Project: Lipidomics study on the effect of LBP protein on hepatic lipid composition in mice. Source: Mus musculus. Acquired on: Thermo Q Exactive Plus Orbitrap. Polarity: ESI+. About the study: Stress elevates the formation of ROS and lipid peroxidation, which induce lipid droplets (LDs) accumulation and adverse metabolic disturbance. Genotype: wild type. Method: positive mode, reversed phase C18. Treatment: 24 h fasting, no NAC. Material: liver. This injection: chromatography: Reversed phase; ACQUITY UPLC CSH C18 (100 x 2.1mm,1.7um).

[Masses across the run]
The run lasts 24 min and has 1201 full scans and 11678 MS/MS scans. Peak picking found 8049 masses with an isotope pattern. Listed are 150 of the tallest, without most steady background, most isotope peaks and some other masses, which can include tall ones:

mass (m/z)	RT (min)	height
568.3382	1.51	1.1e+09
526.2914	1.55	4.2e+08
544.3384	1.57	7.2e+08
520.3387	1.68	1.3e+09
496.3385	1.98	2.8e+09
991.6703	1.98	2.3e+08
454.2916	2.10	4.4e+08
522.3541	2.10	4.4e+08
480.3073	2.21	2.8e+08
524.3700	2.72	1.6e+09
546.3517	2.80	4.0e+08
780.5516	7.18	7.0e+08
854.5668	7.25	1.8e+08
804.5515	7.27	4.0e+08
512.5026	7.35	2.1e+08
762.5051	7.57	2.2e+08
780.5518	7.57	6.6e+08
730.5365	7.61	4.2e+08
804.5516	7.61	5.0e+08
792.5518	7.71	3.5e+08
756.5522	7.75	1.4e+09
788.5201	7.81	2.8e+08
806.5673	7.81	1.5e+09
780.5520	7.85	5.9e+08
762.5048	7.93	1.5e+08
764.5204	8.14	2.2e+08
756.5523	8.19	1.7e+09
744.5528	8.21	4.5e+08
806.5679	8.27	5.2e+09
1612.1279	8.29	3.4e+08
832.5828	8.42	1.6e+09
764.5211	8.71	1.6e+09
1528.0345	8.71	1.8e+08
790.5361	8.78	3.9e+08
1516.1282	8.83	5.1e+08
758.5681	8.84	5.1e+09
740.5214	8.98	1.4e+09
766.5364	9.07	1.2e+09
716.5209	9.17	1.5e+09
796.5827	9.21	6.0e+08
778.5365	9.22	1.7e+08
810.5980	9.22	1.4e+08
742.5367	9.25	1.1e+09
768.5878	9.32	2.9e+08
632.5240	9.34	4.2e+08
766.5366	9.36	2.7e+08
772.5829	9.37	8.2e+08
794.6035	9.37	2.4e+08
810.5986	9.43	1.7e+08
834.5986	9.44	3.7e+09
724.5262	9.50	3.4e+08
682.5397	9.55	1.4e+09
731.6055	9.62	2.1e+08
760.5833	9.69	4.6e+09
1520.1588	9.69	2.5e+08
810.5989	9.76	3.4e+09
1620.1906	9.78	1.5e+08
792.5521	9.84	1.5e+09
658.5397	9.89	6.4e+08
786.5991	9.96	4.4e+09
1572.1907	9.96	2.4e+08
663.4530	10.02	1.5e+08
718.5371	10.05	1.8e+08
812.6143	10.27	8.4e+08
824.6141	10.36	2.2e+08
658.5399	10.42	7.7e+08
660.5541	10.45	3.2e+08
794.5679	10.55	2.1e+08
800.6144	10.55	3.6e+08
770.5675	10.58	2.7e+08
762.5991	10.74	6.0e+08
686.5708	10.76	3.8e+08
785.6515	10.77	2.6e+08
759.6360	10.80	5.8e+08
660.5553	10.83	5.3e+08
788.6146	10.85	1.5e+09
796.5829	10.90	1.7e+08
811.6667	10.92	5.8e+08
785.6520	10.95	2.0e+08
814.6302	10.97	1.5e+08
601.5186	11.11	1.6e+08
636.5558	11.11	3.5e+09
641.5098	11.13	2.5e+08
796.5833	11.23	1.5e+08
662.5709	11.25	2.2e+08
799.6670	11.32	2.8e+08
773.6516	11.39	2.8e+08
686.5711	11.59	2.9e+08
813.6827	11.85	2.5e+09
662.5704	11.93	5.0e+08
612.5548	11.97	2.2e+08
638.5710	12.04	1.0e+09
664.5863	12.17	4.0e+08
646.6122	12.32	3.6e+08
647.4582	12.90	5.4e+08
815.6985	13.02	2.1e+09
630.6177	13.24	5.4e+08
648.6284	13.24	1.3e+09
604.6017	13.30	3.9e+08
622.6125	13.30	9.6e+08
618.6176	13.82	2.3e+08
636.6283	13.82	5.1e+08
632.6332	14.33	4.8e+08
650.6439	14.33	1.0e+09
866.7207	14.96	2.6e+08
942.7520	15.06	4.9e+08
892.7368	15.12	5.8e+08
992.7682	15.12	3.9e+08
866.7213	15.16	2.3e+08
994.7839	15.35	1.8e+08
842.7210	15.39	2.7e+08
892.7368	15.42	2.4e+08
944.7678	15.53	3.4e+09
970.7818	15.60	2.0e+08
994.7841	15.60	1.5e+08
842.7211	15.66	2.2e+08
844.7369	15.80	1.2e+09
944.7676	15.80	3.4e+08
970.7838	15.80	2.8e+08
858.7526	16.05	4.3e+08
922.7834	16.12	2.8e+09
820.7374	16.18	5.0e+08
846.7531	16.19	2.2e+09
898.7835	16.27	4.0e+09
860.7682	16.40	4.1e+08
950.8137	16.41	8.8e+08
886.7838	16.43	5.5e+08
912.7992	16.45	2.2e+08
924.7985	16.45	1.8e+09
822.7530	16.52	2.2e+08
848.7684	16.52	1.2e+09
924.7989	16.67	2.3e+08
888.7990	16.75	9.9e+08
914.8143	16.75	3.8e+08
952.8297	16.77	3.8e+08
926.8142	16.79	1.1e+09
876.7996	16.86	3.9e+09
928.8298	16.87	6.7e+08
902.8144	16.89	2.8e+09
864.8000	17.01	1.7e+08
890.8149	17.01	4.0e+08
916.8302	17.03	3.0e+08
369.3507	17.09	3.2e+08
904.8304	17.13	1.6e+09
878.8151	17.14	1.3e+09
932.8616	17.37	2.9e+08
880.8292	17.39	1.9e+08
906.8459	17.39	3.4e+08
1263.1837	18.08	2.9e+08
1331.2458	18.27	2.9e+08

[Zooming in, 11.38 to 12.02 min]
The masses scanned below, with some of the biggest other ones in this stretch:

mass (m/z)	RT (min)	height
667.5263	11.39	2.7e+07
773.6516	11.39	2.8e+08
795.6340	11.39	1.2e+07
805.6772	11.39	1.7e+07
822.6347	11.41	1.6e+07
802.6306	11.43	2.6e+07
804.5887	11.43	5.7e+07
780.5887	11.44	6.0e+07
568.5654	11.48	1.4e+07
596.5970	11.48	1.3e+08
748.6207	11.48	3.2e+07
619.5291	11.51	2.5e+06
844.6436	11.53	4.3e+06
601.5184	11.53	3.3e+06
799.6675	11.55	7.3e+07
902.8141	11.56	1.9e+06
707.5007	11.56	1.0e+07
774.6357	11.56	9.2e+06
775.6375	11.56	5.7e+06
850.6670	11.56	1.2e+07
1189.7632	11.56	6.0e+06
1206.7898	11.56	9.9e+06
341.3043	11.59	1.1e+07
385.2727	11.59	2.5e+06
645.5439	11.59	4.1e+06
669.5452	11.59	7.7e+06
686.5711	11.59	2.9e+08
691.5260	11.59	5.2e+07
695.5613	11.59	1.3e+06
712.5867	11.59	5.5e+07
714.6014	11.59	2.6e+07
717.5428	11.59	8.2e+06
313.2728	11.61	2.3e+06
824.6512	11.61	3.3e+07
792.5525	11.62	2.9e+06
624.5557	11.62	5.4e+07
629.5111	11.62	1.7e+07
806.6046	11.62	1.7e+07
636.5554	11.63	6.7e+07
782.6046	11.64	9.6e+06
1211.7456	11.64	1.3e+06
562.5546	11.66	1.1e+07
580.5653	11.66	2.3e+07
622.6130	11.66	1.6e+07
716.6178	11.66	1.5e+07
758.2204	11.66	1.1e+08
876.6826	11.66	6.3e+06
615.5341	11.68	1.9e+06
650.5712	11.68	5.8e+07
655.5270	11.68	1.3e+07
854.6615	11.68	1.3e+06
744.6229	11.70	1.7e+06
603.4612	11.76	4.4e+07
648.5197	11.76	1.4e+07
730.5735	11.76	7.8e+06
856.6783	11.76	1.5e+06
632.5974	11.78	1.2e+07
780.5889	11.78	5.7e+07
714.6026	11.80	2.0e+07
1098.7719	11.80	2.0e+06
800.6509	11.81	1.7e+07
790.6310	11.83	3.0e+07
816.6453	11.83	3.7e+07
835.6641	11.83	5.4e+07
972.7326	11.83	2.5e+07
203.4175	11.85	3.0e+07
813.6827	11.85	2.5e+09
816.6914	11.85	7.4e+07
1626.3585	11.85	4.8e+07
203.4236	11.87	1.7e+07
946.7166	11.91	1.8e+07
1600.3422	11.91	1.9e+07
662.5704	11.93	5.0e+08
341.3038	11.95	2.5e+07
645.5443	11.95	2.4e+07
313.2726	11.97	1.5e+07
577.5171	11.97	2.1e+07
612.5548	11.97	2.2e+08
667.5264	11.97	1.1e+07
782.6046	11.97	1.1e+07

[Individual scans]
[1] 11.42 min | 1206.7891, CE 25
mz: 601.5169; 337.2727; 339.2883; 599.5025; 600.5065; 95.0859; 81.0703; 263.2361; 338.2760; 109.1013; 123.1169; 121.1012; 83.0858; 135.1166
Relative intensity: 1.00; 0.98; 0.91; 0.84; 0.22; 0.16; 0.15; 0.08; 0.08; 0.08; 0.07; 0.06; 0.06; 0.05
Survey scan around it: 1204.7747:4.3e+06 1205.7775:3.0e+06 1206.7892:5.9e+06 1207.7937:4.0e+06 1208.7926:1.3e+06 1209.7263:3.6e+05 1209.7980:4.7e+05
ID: Tentative composition C63H118NO16P2+.

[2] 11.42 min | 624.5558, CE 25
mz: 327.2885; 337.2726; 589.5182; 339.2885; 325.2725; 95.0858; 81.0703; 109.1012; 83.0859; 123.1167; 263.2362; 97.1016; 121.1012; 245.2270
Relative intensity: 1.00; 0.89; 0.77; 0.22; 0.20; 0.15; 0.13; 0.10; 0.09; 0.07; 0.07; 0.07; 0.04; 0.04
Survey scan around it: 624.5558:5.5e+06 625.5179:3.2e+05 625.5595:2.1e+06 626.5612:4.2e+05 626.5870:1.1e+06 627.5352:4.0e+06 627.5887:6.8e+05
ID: Level 3: DG 17:0_18:2 | C38H70O5 | [M+NH4]+. Double-bond positions are not determined.

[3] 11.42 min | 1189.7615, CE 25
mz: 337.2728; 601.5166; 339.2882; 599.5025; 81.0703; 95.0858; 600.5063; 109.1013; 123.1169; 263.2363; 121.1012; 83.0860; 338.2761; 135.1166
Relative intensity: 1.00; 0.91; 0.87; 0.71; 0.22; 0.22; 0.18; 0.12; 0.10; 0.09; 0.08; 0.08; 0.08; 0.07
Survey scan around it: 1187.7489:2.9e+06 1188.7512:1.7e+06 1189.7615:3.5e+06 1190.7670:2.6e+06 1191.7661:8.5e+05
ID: Appears at about the same time as scan 1, and the two masses fit one molecule, C63H114O16P2, as [M+NH4]+ there and [M+H]+ here. The ion is then C63H115O16P2+.

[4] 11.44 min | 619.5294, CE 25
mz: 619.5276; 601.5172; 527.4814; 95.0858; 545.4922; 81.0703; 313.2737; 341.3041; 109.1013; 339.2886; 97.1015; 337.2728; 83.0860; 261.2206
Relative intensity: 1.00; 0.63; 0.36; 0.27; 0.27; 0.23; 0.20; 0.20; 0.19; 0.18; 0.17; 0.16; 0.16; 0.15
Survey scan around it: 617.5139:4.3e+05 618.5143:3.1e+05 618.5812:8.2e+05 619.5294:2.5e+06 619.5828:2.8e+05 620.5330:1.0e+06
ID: Tentative composition C39H71O5+.

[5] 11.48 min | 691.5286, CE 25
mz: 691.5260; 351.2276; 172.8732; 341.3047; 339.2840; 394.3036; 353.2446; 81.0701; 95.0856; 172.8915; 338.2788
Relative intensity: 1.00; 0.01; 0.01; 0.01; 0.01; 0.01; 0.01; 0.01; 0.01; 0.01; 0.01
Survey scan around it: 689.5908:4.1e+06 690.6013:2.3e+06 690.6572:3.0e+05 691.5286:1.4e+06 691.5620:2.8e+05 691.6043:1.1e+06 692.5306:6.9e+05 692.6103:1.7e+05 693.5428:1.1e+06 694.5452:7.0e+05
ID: Tentative composition C43H72NaO5+. A better scan would help confirm this.

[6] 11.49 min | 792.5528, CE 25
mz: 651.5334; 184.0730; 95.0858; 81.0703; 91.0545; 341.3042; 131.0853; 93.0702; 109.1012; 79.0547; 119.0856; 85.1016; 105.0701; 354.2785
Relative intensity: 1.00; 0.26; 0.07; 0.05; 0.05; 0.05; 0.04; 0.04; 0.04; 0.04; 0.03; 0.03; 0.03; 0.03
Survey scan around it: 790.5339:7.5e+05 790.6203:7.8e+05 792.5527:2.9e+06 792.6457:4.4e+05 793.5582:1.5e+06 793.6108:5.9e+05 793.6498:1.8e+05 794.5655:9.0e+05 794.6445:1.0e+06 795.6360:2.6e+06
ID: Composition C45H79NO8P+; not identified further.

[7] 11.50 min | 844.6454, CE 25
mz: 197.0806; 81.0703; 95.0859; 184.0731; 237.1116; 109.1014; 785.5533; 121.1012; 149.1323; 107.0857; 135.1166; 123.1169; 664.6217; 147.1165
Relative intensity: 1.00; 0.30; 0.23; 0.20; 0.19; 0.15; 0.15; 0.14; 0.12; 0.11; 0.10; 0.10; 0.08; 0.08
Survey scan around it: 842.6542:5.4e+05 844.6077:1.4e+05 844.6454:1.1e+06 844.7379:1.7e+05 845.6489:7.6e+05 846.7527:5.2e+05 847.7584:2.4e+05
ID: Low-mass fragments fit 149.1323 C11H17+, 121.1012 C9H13+, 109.1014 C8H13+, 95.0859 C7H11+, 81.0703 C6H9+.

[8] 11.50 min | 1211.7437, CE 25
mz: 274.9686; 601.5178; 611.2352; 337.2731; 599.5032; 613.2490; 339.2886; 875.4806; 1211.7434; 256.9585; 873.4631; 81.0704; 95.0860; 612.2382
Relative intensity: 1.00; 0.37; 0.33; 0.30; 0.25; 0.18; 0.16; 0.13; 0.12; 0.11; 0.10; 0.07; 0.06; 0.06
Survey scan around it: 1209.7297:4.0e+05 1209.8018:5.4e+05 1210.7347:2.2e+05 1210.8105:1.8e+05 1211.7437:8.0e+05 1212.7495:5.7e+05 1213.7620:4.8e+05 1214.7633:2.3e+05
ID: Elutes with scan 3, and together they fit one molecule, C63H114O16P2, as [M+H]+ there and [M+Na]+ here. Tentatively CCC=CCC=CCC=CCCCCCCCCCC(=O)OC(COC(=O)CCCCCCCCCCCCCCC)COP(=O)(O)OCC(O)COP(=O)(O)OCC(O)COC(=O)CCCCCCCC=CCC=CCCCCC or a related isomer (C63H114O16P2, [M+Na]+). This ion alone may not settle the call.

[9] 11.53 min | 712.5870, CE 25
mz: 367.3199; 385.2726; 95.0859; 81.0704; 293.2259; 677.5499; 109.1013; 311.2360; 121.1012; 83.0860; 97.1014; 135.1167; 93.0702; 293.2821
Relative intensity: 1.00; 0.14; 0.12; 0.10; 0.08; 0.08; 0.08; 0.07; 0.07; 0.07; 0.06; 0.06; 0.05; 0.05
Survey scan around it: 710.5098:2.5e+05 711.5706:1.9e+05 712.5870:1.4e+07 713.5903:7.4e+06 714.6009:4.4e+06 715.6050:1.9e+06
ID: The fragments point to diacylglycerol: DG 20:1_22:6, C45H74O5, [M+NH4]+.

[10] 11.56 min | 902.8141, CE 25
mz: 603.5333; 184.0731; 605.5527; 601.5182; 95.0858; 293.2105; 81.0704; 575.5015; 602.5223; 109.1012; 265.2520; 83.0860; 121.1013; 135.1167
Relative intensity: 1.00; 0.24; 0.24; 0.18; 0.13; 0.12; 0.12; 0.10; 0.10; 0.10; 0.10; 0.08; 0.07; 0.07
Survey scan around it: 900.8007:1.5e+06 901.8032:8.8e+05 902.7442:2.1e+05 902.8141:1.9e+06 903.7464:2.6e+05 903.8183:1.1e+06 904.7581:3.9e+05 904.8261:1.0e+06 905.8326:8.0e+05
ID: [M+NH4]+ of TG 54:3, C57H104O6 (rule-based lipid annotation).

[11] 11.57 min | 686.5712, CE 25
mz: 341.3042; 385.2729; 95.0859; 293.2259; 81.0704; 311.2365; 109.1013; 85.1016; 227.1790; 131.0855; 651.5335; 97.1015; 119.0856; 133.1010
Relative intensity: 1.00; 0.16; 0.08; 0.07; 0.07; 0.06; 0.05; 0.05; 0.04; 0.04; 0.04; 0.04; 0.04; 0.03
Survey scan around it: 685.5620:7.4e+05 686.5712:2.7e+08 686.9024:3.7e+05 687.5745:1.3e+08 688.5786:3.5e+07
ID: Elutes with scan 5, and the two masses fit one molecule, C43H72O5, as [M+Na]+ there and [M+NH4]+ here. Lipid: DG 18:0_22:6 (C43H72O5, [M+NH4]+). Double-bond positions are not determined.

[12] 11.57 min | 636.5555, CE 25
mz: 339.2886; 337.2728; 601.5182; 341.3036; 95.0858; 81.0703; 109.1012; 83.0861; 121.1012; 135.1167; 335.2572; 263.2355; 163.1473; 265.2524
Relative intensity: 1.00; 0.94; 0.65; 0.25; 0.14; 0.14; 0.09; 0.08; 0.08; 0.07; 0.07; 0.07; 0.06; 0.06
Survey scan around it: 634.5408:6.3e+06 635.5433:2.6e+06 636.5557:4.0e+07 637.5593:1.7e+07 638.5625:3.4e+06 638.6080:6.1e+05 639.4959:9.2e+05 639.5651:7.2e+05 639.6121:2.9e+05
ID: The fragments point to diacylglycerol: DG 18:1_18:2, C39H70O5, [M+NH4]+.

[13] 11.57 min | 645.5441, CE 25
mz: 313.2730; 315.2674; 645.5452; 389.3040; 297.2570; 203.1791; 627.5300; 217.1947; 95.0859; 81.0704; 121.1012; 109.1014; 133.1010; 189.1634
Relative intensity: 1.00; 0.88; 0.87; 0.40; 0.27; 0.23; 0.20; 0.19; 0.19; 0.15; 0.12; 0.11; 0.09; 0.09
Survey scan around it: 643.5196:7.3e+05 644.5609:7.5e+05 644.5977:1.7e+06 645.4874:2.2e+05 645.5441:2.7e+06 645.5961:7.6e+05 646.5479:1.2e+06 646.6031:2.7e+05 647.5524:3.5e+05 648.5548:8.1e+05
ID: Ion C41H73O5+, likely [M+H]+ of C41H72O5; structure open.

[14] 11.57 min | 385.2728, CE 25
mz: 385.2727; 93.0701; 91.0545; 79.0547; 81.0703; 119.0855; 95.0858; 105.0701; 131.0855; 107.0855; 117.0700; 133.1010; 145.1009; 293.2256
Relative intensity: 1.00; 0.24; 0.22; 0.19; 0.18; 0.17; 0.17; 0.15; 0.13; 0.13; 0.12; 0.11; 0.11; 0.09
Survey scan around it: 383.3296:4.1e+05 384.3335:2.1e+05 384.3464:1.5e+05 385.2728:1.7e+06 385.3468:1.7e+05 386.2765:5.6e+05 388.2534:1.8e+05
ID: Composition C25H37O3+; not identified further.

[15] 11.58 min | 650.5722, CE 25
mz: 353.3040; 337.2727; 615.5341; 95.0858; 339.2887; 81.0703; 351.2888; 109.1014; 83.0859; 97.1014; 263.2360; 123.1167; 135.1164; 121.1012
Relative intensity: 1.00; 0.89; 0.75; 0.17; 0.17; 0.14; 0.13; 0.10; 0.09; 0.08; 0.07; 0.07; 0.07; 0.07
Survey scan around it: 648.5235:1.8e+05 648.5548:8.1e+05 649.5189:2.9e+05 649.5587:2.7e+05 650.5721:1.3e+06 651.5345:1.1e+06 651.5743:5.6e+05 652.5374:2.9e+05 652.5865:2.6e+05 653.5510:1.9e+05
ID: [M+NH4]+ of DG 18:2_19:1, C40H72O5 (rule-based lipid annotation).

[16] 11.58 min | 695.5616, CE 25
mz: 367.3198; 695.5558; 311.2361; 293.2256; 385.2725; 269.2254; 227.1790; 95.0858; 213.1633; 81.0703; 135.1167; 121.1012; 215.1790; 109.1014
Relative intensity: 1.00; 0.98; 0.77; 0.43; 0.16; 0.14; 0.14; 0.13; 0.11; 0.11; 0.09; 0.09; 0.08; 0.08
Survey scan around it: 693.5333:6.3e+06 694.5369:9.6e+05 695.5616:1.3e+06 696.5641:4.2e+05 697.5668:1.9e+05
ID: Comes out with scan 9, and together they fit one molecule, C45H74O5, as [M+NH4]+ there and [M+H]+ here. The ion is then C45H75O5+.

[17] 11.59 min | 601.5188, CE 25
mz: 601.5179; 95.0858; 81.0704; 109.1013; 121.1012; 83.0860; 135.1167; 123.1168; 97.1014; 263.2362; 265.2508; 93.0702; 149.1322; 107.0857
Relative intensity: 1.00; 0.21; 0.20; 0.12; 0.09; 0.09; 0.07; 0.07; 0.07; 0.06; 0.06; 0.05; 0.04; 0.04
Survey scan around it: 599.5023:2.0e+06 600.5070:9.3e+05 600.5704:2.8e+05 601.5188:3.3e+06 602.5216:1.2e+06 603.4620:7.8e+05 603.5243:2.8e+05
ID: Ion C39H69O4+, likely [M+H-H2O]+ of C39H70O5; structure open.

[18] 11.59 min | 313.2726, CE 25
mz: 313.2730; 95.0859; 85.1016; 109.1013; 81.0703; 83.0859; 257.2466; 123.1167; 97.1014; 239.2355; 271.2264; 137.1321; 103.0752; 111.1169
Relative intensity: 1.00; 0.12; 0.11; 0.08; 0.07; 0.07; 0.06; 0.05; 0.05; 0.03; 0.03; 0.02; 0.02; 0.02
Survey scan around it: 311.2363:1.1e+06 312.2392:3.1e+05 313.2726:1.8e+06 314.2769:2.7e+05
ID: Composition C19H37O3+; not identified further. Possibly formed in the source.

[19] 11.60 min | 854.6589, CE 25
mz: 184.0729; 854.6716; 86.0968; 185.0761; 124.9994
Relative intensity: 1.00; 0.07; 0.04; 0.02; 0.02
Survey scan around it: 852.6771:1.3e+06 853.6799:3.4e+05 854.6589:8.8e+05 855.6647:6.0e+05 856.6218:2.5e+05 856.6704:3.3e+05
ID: Tentative composition C49H93NO8P+. A better scan would help confirm this.

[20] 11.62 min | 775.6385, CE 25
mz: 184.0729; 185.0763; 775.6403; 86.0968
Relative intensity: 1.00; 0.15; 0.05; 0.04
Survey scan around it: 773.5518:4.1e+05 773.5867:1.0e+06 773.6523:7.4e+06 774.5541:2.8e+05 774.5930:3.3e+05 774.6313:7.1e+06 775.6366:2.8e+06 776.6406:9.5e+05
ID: Lipid PC O-36:1 (C44H88NO7P, [M+H]+); chains and positions are not fixed. What was isolated is the M+1 isotope of that ion.

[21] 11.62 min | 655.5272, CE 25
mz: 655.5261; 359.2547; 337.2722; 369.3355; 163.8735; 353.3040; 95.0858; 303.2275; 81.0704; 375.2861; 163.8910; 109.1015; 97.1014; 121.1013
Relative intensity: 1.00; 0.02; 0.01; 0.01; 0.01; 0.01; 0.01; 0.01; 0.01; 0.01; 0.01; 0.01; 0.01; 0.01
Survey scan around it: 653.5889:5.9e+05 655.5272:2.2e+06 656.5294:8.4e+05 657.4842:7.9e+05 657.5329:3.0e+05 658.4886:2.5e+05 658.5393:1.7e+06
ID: Appears at about the same time as scan 15, and together they fit one molecule, C40H72O5, as [M+NH4]+ there and [M+Na]+ here. So this ion is probably C40H72NaO5+.

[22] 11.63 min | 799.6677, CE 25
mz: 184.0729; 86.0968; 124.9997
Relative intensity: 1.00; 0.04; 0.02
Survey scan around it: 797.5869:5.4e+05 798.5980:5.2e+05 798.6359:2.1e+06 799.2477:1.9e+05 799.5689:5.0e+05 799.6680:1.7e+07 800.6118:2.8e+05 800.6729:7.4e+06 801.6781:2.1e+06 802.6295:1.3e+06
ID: Lipid SM 41:2;O2 (C46H91N2O6P, [M+H]+); chains and positions are not fixed.

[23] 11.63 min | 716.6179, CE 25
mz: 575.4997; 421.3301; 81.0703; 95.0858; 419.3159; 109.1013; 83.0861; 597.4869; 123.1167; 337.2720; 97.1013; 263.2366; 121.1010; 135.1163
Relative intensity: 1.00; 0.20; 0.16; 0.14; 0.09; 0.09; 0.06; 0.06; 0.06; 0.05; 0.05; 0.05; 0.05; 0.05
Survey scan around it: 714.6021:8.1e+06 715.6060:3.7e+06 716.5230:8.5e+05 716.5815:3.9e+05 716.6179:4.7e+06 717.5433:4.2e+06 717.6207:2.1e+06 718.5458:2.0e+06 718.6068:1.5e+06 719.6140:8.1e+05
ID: Low-mass fragments fit 123.1167 C9H15+, 109.1013 C8H13+, 95.0858 C7H11+, 83.0861 C6H11+, 81.0703 C6H9+.

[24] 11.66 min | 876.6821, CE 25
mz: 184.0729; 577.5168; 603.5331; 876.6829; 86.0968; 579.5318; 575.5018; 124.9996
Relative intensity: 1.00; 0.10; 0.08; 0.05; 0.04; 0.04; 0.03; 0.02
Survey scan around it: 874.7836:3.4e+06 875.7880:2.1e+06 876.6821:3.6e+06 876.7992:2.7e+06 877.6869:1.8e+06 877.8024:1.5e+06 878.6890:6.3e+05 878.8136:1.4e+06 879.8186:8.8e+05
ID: Level 3: PC O-44:6 | C52H94NO7P | [M+H]+. Sum composition; the individual chains are not resolved.

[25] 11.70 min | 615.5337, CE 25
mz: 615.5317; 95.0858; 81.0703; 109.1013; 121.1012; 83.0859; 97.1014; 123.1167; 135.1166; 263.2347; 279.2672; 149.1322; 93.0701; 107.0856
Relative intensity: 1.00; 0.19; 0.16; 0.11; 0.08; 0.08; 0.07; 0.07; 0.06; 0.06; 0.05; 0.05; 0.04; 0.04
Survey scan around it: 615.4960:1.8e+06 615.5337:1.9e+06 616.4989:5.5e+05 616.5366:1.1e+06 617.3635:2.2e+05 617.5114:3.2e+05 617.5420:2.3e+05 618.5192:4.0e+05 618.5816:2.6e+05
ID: Appears at about the same time as scan 15, and together they fit one molecule, C40H72O5, as [M+NH4]+ there and [M+H-H2O]+ here. Without that clue: Low-mass fragments fit 121.1012 C9H13+, 109.1013 C8H13+, 95.0858 C7H11+, 83.0859 C6H11+, 81.0703 C6H9+. Formula candidates: C40H71O4+, score 0.87. If right, neutral C40H70O4, [M+H]+.

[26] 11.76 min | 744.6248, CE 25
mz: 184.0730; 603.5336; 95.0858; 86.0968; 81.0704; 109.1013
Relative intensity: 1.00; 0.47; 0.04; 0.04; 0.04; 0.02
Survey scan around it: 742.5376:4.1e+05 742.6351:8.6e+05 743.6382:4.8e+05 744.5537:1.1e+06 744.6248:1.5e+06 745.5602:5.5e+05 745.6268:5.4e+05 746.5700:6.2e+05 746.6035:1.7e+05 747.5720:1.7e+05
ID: Tentative composition C43H87NO6P+.

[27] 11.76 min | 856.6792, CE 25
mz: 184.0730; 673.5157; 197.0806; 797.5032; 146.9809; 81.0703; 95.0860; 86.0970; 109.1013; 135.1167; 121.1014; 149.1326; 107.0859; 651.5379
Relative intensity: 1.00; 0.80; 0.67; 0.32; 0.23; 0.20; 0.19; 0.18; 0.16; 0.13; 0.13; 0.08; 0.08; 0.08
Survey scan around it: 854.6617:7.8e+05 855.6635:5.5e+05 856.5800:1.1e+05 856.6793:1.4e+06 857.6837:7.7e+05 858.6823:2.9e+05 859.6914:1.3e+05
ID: Low-mass fragments fit 135.1167 C10H15+, 109.1013 C8H13+, 95.0860 C7H11+, 86.0970 C5H12N+, 81.0703 C6H9+.

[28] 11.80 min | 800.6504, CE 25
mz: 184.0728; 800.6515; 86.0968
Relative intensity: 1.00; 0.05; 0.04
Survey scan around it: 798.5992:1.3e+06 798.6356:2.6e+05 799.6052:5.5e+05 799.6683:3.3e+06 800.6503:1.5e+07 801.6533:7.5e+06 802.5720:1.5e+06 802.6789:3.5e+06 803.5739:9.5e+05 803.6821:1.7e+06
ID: Ion C46H91NO7P+, likely [M+H]+ of C46H90NO7P; structure open.

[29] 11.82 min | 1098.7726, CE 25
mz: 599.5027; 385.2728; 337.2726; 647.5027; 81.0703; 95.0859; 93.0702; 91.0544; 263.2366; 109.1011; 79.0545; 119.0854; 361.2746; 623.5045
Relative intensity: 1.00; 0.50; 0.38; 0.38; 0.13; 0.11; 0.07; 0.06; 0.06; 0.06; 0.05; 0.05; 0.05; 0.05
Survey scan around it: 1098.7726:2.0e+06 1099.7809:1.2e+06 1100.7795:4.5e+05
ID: Low-mass fragments fit 109.1011 C8H13+, 95.0859 C7H11+, 93.0702 C7H9+, 91.0544 C7H7+, 81.0703 C6H9+.

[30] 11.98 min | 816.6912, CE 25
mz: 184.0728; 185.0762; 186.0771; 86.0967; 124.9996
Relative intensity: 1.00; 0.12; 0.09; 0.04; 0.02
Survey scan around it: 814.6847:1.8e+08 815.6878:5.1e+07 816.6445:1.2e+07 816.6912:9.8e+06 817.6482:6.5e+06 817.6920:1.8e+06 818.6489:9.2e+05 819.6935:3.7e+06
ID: Tentative composition C46H95N3O6P+. This ion alone may not settle the call. The spectrum may be mixed.

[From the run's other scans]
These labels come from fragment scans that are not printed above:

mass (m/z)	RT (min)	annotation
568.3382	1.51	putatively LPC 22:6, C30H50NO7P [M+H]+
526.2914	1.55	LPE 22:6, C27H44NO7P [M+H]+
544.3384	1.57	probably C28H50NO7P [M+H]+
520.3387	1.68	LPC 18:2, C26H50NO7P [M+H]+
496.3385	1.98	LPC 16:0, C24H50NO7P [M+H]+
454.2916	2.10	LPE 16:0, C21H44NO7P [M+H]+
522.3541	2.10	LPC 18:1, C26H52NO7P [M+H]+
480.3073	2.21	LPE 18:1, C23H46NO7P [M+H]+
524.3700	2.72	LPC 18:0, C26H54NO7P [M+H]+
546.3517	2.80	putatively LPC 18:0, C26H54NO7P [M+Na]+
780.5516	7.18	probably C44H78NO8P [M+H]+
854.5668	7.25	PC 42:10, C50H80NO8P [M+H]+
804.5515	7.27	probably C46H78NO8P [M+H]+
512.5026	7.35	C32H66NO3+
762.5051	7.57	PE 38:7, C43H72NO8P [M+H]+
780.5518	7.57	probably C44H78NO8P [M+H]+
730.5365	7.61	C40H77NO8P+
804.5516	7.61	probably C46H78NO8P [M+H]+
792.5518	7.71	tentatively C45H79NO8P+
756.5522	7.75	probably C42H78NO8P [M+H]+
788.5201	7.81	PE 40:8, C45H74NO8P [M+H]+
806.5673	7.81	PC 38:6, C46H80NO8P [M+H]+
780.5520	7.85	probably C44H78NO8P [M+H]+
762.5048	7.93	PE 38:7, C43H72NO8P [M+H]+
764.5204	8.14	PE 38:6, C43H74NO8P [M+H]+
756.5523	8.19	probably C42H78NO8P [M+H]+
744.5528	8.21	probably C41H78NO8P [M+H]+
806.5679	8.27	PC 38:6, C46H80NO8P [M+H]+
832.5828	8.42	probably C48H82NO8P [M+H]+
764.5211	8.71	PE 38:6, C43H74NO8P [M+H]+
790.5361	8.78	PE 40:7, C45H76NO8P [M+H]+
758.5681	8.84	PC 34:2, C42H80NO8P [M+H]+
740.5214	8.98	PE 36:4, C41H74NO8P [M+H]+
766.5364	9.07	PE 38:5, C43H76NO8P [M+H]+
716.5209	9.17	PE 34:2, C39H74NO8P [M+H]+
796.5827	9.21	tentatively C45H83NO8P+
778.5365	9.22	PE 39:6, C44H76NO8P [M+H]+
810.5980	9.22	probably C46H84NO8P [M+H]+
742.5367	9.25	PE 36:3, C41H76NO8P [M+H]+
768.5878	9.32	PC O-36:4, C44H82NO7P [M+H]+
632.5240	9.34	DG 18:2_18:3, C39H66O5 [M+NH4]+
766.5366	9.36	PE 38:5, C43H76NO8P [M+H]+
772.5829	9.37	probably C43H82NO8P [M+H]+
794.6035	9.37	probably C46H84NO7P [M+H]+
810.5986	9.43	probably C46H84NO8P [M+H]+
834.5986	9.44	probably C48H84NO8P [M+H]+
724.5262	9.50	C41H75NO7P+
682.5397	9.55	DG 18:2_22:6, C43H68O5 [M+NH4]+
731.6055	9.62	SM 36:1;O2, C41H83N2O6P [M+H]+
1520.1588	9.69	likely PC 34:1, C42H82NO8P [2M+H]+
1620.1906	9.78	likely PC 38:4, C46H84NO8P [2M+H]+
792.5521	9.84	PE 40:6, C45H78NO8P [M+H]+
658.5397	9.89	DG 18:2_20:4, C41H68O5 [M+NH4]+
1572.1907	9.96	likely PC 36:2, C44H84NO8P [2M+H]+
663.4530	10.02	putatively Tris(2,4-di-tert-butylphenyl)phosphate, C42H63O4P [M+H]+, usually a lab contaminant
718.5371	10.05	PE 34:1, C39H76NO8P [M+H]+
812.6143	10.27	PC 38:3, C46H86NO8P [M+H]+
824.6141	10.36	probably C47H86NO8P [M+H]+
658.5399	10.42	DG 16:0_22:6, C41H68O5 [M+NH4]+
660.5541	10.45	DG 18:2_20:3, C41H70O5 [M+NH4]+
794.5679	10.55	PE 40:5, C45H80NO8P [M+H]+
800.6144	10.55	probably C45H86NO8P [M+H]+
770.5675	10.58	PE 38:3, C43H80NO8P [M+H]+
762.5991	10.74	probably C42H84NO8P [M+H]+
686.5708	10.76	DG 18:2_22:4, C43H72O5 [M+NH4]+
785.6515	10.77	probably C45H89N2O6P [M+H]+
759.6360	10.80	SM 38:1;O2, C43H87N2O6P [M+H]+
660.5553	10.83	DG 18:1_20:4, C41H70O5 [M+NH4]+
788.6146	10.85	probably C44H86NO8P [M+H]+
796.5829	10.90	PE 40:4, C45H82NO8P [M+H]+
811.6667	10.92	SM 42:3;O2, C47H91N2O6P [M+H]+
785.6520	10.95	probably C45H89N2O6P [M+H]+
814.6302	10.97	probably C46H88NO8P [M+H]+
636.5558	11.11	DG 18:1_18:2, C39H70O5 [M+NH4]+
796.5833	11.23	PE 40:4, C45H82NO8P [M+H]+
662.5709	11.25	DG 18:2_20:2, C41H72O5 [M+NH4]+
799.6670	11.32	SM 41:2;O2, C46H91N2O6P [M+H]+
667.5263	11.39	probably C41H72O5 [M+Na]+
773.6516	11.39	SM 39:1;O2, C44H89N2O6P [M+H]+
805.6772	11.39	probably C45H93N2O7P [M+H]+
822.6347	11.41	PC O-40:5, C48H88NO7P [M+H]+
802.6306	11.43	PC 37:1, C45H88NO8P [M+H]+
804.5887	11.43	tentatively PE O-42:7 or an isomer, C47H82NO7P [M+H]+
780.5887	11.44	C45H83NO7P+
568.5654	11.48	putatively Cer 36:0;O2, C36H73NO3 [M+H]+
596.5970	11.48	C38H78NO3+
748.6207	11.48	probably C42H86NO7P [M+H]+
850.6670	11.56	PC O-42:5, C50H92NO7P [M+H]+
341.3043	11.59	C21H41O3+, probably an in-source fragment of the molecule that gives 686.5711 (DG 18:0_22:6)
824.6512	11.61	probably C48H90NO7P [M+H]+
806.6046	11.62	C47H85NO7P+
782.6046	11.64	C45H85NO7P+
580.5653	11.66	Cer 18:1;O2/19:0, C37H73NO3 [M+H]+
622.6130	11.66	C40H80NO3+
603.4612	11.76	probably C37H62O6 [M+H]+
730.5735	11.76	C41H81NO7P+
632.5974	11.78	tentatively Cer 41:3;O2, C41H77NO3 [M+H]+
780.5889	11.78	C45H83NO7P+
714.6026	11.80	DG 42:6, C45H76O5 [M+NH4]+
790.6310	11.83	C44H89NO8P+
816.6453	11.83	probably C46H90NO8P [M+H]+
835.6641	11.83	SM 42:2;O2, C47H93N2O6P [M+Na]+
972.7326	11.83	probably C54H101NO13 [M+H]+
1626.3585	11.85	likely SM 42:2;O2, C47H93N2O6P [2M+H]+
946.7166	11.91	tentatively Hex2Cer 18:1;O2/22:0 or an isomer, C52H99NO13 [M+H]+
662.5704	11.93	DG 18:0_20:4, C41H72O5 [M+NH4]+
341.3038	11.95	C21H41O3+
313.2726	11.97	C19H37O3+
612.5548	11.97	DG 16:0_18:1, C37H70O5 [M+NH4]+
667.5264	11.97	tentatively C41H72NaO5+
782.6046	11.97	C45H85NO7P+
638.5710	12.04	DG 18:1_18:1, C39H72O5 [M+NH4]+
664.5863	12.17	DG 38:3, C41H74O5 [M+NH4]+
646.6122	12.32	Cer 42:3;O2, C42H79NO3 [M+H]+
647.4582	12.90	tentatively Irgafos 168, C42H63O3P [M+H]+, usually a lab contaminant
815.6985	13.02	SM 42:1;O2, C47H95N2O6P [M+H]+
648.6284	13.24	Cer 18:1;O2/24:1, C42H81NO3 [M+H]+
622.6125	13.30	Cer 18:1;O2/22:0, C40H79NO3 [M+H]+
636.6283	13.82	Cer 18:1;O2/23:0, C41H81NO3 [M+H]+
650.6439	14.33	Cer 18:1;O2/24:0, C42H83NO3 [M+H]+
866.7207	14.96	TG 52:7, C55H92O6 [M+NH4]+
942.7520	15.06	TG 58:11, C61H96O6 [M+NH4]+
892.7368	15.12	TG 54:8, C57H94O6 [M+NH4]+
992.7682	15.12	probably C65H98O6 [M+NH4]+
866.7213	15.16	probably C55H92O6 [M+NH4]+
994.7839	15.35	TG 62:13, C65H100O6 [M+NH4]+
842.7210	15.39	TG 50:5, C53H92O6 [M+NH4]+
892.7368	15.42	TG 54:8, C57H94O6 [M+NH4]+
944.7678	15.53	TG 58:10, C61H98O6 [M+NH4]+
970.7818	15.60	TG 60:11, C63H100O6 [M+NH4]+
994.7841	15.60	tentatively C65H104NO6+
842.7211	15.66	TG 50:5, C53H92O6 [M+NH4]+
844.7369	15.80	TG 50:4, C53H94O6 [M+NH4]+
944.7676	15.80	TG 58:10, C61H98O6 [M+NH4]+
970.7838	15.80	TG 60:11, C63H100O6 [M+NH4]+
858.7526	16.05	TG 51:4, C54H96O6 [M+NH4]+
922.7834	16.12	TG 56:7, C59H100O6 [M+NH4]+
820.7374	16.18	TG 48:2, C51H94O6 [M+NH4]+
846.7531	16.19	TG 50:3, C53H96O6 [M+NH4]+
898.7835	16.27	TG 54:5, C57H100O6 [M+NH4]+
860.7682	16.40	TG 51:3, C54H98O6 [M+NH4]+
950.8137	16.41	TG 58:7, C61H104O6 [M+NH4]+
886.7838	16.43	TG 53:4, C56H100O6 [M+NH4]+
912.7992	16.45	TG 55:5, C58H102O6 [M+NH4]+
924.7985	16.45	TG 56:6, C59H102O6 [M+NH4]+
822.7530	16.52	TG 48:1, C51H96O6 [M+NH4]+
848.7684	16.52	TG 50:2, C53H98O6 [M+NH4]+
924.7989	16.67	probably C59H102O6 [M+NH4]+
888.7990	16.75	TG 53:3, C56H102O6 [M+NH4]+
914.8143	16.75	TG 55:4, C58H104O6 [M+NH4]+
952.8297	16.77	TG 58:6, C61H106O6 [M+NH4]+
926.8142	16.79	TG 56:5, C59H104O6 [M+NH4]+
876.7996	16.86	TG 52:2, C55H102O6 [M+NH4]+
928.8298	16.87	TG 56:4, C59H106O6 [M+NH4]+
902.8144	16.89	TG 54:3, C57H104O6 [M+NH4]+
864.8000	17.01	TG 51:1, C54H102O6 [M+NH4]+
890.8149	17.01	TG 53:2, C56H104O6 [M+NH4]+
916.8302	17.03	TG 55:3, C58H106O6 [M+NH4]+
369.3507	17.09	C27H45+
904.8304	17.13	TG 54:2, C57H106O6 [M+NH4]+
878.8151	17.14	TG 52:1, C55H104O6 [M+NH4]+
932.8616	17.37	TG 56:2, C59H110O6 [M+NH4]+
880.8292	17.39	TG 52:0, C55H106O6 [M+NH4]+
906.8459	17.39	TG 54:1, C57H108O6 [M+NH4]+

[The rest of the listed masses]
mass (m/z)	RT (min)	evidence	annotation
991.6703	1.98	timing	probably [2M+H]+ of the molecule that gives 496.3385 (LPC 16:0)
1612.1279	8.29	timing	probably [2M+H]+ of the molecule that gives 806.5679 (PC 38:6)
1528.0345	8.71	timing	probably [2M+H]+ of the molecule that gives 764.5211 (PE 38:6)
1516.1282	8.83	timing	probably [2M+H]+ of the molecule that gives 758.5681 (PC 34:2)
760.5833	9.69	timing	probably [M+H]+ of the molecule that gives 1520.1588 (likely PC 34:1)
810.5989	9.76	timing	probably [M+H]+ of the molecule that gives 1620.1906 (likely PC 38:4)
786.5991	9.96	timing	probably [M+H]+ of the molecule that gives 1572.1907 (likely PC 36:2)
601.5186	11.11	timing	probably [M+H-H2O]+ of the molecule that gives 636.5558 (DG 18:1_18:2)
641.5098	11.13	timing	probably [M+Na]+ of the molecule that gives 636.5558 (DG 18:1_18:2)
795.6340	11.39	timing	probably [M+Na]+ of the molecule that gives 773.6516 (SM 39:1;O2)
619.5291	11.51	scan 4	tentatively C39H71O5+
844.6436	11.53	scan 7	unknown
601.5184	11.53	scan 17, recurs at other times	probably C39H70O5 [M+H-H2O]+ (perhaps background, or a peak's tail)
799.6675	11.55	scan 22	SM 41:2;O2, C46H91N2O6P [M+H]+
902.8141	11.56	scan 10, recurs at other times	TG 54:3, C57H104O6 [M+NH4]+ (perhaps background, or a peak's tail)
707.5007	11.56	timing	probably [M+K]+ of the molecule that gives 686.5711 (DG 18:0_22:6)
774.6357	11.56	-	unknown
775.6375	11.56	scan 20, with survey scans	probably an isotope peak of 774.6357
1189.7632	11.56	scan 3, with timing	probably [M+H]+ of the molecule that gives 1211.7456 (C63H114O16P2)
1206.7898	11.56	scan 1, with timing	probably [M+NH4]+ of the molecule that gives 1211.7456 (C63H114O16P2)
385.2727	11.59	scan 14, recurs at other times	C25H37O3+ (perhaps background, or a peak's tail)
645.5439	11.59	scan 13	probably C41H72O5 [M+H]+
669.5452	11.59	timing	probably [M+H]+ of the molecule that gives 686.5711 (DG 18:0_22:6)
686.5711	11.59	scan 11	DG 18:0_22:6, C43H72O5 [M+NH4]+
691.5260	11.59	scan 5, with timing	probably [M+Na]+ of the molecule that gives 686.5711 (DG 18:0_22:6)
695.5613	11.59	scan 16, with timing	probably [M+H]+ of the molecule that gives 712.5867 (DG 20:1_22:6)
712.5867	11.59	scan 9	DG 20:1_22:6, C45H74O5 [M+NH4]+
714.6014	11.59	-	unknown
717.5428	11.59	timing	probably [M+Na]+ of the molecule that gives 712.5867 (DG 20:1_22:6)
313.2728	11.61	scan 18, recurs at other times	C19H37O3+ (perhaps background, or a peak's tail)
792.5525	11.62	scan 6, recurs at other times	probably C45H79NO8P+ (perhaps background, or a peak's tail)
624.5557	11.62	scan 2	DG 17:0_18:2, C38H70O5 [M+NH4]+
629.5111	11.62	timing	probably [M+Na]+ of the molecule that gives 624.5557 (DG 17:0_18:2)
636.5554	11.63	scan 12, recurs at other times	DG 18:1_18:2, C39H70O5 [M+NH4]+ (perhaps background, or a peak's tail)
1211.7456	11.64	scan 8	tentatively CCC=CCC=CCC=CCCCCCCCCCC(=O)OC(COC(=O)CCCCCCCCCCCCCCC)COP(=O)(O)OCC(O)COP(=O)(O)OCC(O)COC(=O)CCCCCCCC=CCC=CCCCCC or an isomer, C63H114O16P2 [M+Na]+
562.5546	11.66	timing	probably [M+H-H2O]+ of the molecule that gives 580.5653 (Cer 18:1;O2/19:0)
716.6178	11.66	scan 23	unknown
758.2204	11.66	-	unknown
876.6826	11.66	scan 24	PC O-44:6, C52H94NO7P [M+H]+
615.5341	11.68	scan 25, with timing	probably [M+H-H2O]+ of the molecule that gives 650.5712 (DG 18:2_19:1)
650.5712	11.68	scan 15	DG 18:2_19:1, C40H72O5 [M+NH4]+
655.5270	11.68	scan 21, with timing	probably [M+Na]+ of the molecule that gives 650.5712 (DG 18:2_19:1)
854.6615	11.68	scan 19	tentatively C49H93NO8P+
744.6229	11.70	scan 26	tentatively C43H87NO6P+
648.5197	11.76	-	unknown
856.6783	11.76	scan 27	unknown
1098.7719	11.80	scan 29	unknown
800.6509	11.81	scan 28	probably C46H90NO7P [M+H]+
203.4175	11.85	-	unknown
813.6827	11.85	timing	probably [M+H]+ of the molecule that gives 835.6641 (SM 42:2;O2)
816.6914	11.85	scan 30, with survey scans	probably an isotope peak of 813.6827, and not the ion that its scan alone suggests
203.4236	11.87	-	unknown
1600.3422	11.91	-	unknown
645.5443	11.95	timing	probably [M+H]+ of the molecule that gives 662.5704 (DG 18:0_20:4)
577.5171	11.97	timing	probably [M+H-H2O]+ of the molecule that gives 612.5548 (DG 16:0_18:1)
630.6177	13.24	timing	probably [M+H-H2O]+ of the molecule that gives 648.6284 (Cer 18:1;O2/24:1)
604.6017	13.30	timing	probably [M+H-H2O]+ of the molecule that gives 622.6125 (Cer 18:1;O2/22:0)
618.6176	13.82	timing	probably [M+H-H2O]+ of the molecule that gives 636.6283 (Cer 18:1;O2/23:0)
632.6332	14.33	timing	probably [M+H-H2O]+ of the molecule that gives 650.6439 (Cer 18:1;O2/24:0)
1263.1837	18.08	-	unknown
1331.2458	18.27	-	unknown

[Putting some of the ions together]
- At 1.98 min, 2 masses probably come from one molecule, LPC 16:0 (C24H50NO7P): 496.3385 [M+H]+ and 991.6703 [2M+H]+.
- At 8.27 min, 2 masses probably come from one molecule, PC 38:6 (C46H80NO8P): 806.5679 [M+H]+ and 1612.1279 [2M+H]+.
- At 8.71 min, 2 masses probably come from one molecule, PE 38:6 (C43H74NO8P): 764.5211 [M+H]+ and 1528.0345 [2M+H]+.
- At 8.84 min, 2 masses probably come from one molecule, PC 34:2 (C42H80NO8P): 758.5681 [M+H]+ and 1516.1282 [2M+H]+.
- At 9.69 min, 2 masses probably come from one molecule, likely PC 34:1 (C42H82NO8P): 1520.1588 [2M+H]+ and 760.5833 [M+H]+.
- At 9.78 min, 2 masses probably come from one molecule, likely PC 38:4 (C46H84NO8P): 1620.1906 [2M+H]+ and 810.5989 [M+H]+.
- At 9.96 min, 2 masses probably come from one molecule, likely PC 36:2 (C44H84NO8P): 1572.1907 [2M+H]+ and 786.5991 [M+H]+.
- At 11.11 min, 3 masses probably come from one molecule, DG 18:1_18:2 (C39H70O5): 636.5558 [M+NH4]+, 641.5098 [M+Na]+ and 601.5186 [M+H-H2O]+.
- At 11.39 min, 2 masses probably come from one molecule, SM 39:1;O2 (C44H89N2O6P): 773.6516 [M+H]+ and 795.6340 [M+Na]+.
- At 11.59 min, 5 masses probably come from one molecule, DG 18:0_22:6 (C43H72O5): 686.5711 [M+NH4]+, 669.5452 [M+H]+, 691.5260 [M+Na]+, 707.5007 [M+K]+ and 341.3043 fragment.
- At 11.59 min, 3 masses probably come from one molecule, DG 20:1_22:6 (C45H74O5): 712.5867 [M+NH4]+, 695.5613 [M+H]+ and 717.5428 [M+Na]+.
- At 11.62 min, 2 masses probably come from one molecule, DG 17:0_18:2 (C38H70O5): 624.5557 [M+NH4]+ and 629.5111 [M+Na]+.
- At 11.64 min, 3 masses probably come from one molecule, tentatively CCC=CCC=CCC=CCCCCCCCCCC(=O)OC(COC(=O)CCCCCCCCCCCCCCC)COP(=O)(O)OCC(O)COP(=O)(O)OCC(O)COC(=O)CCCCCCCC=CCC=CCCCCC or an isomer (C63H114O16P2): 1211.7456 [M+Na]+, 1189.7632 [M+H]+ and 1206.7898 [M+NH4]+.
- At 11.66 min, 2 masses probably come from one molecule, Cer 18:1;O2/19:0 (C37H73NO3): 580.5653 [M+H]+ and 562.5546 [M+H-H2O]+.
- At 11.68 min, 3 masses probably come from one molecule, DG 18:2_19:1 (C40H72O5): 650.5712 [M+NH4]+, 655.5270 [M+Na]+ and 615.5341 [M+H-H2O]+.
- At 11.83 min, 2 masses probably come from one molecule, SM 42:2;O2 (C47H93N2O6P): 835.6641 [M+Na]+ and 813.6827 [M+H]+.
- At 11.93 min, 2 masses probably come from one molecule, DG 18:0_20:4 (C41H72O5): 662.5704 [M+NH4]+ and 645.5443 [M+H]+.
- At 11.97 min, 2 masses probably come from one molecule, DG 16:0_18:1 (C37H70O5): 612.5548 [M+NH4]+ and 577.5171 [M+H-H2O]+.
- At 13.24 min, 2 masses probably come from one molecule, Cer 18:1;O2/24:1 (C42H81NO3): 648.6284 [M+H]+ and 630.6177 [M+H-H2O]+.
- At 13.30 min, 2 masses probably come from one molecule, Cer 18:1;O2/22:0 (C40H79NO3): 622.6125 [M+H]+ and 604.6017 [M+H-H2O]+.
- At 13.82 min, 2 masses probably come from one molecule, Cer 18:1;O2/23:0 (C41H81NO3): 636.6283 [M+H]+ and 618.6176 [M+H-H2O]+.
- At 14.33 min, 2 masses probably come from one molecule, Cer 18:1;O2/24:0 (C42H83NO3): 650.6439 [M+H]+ and 632.6332 [M+H-H2O]+.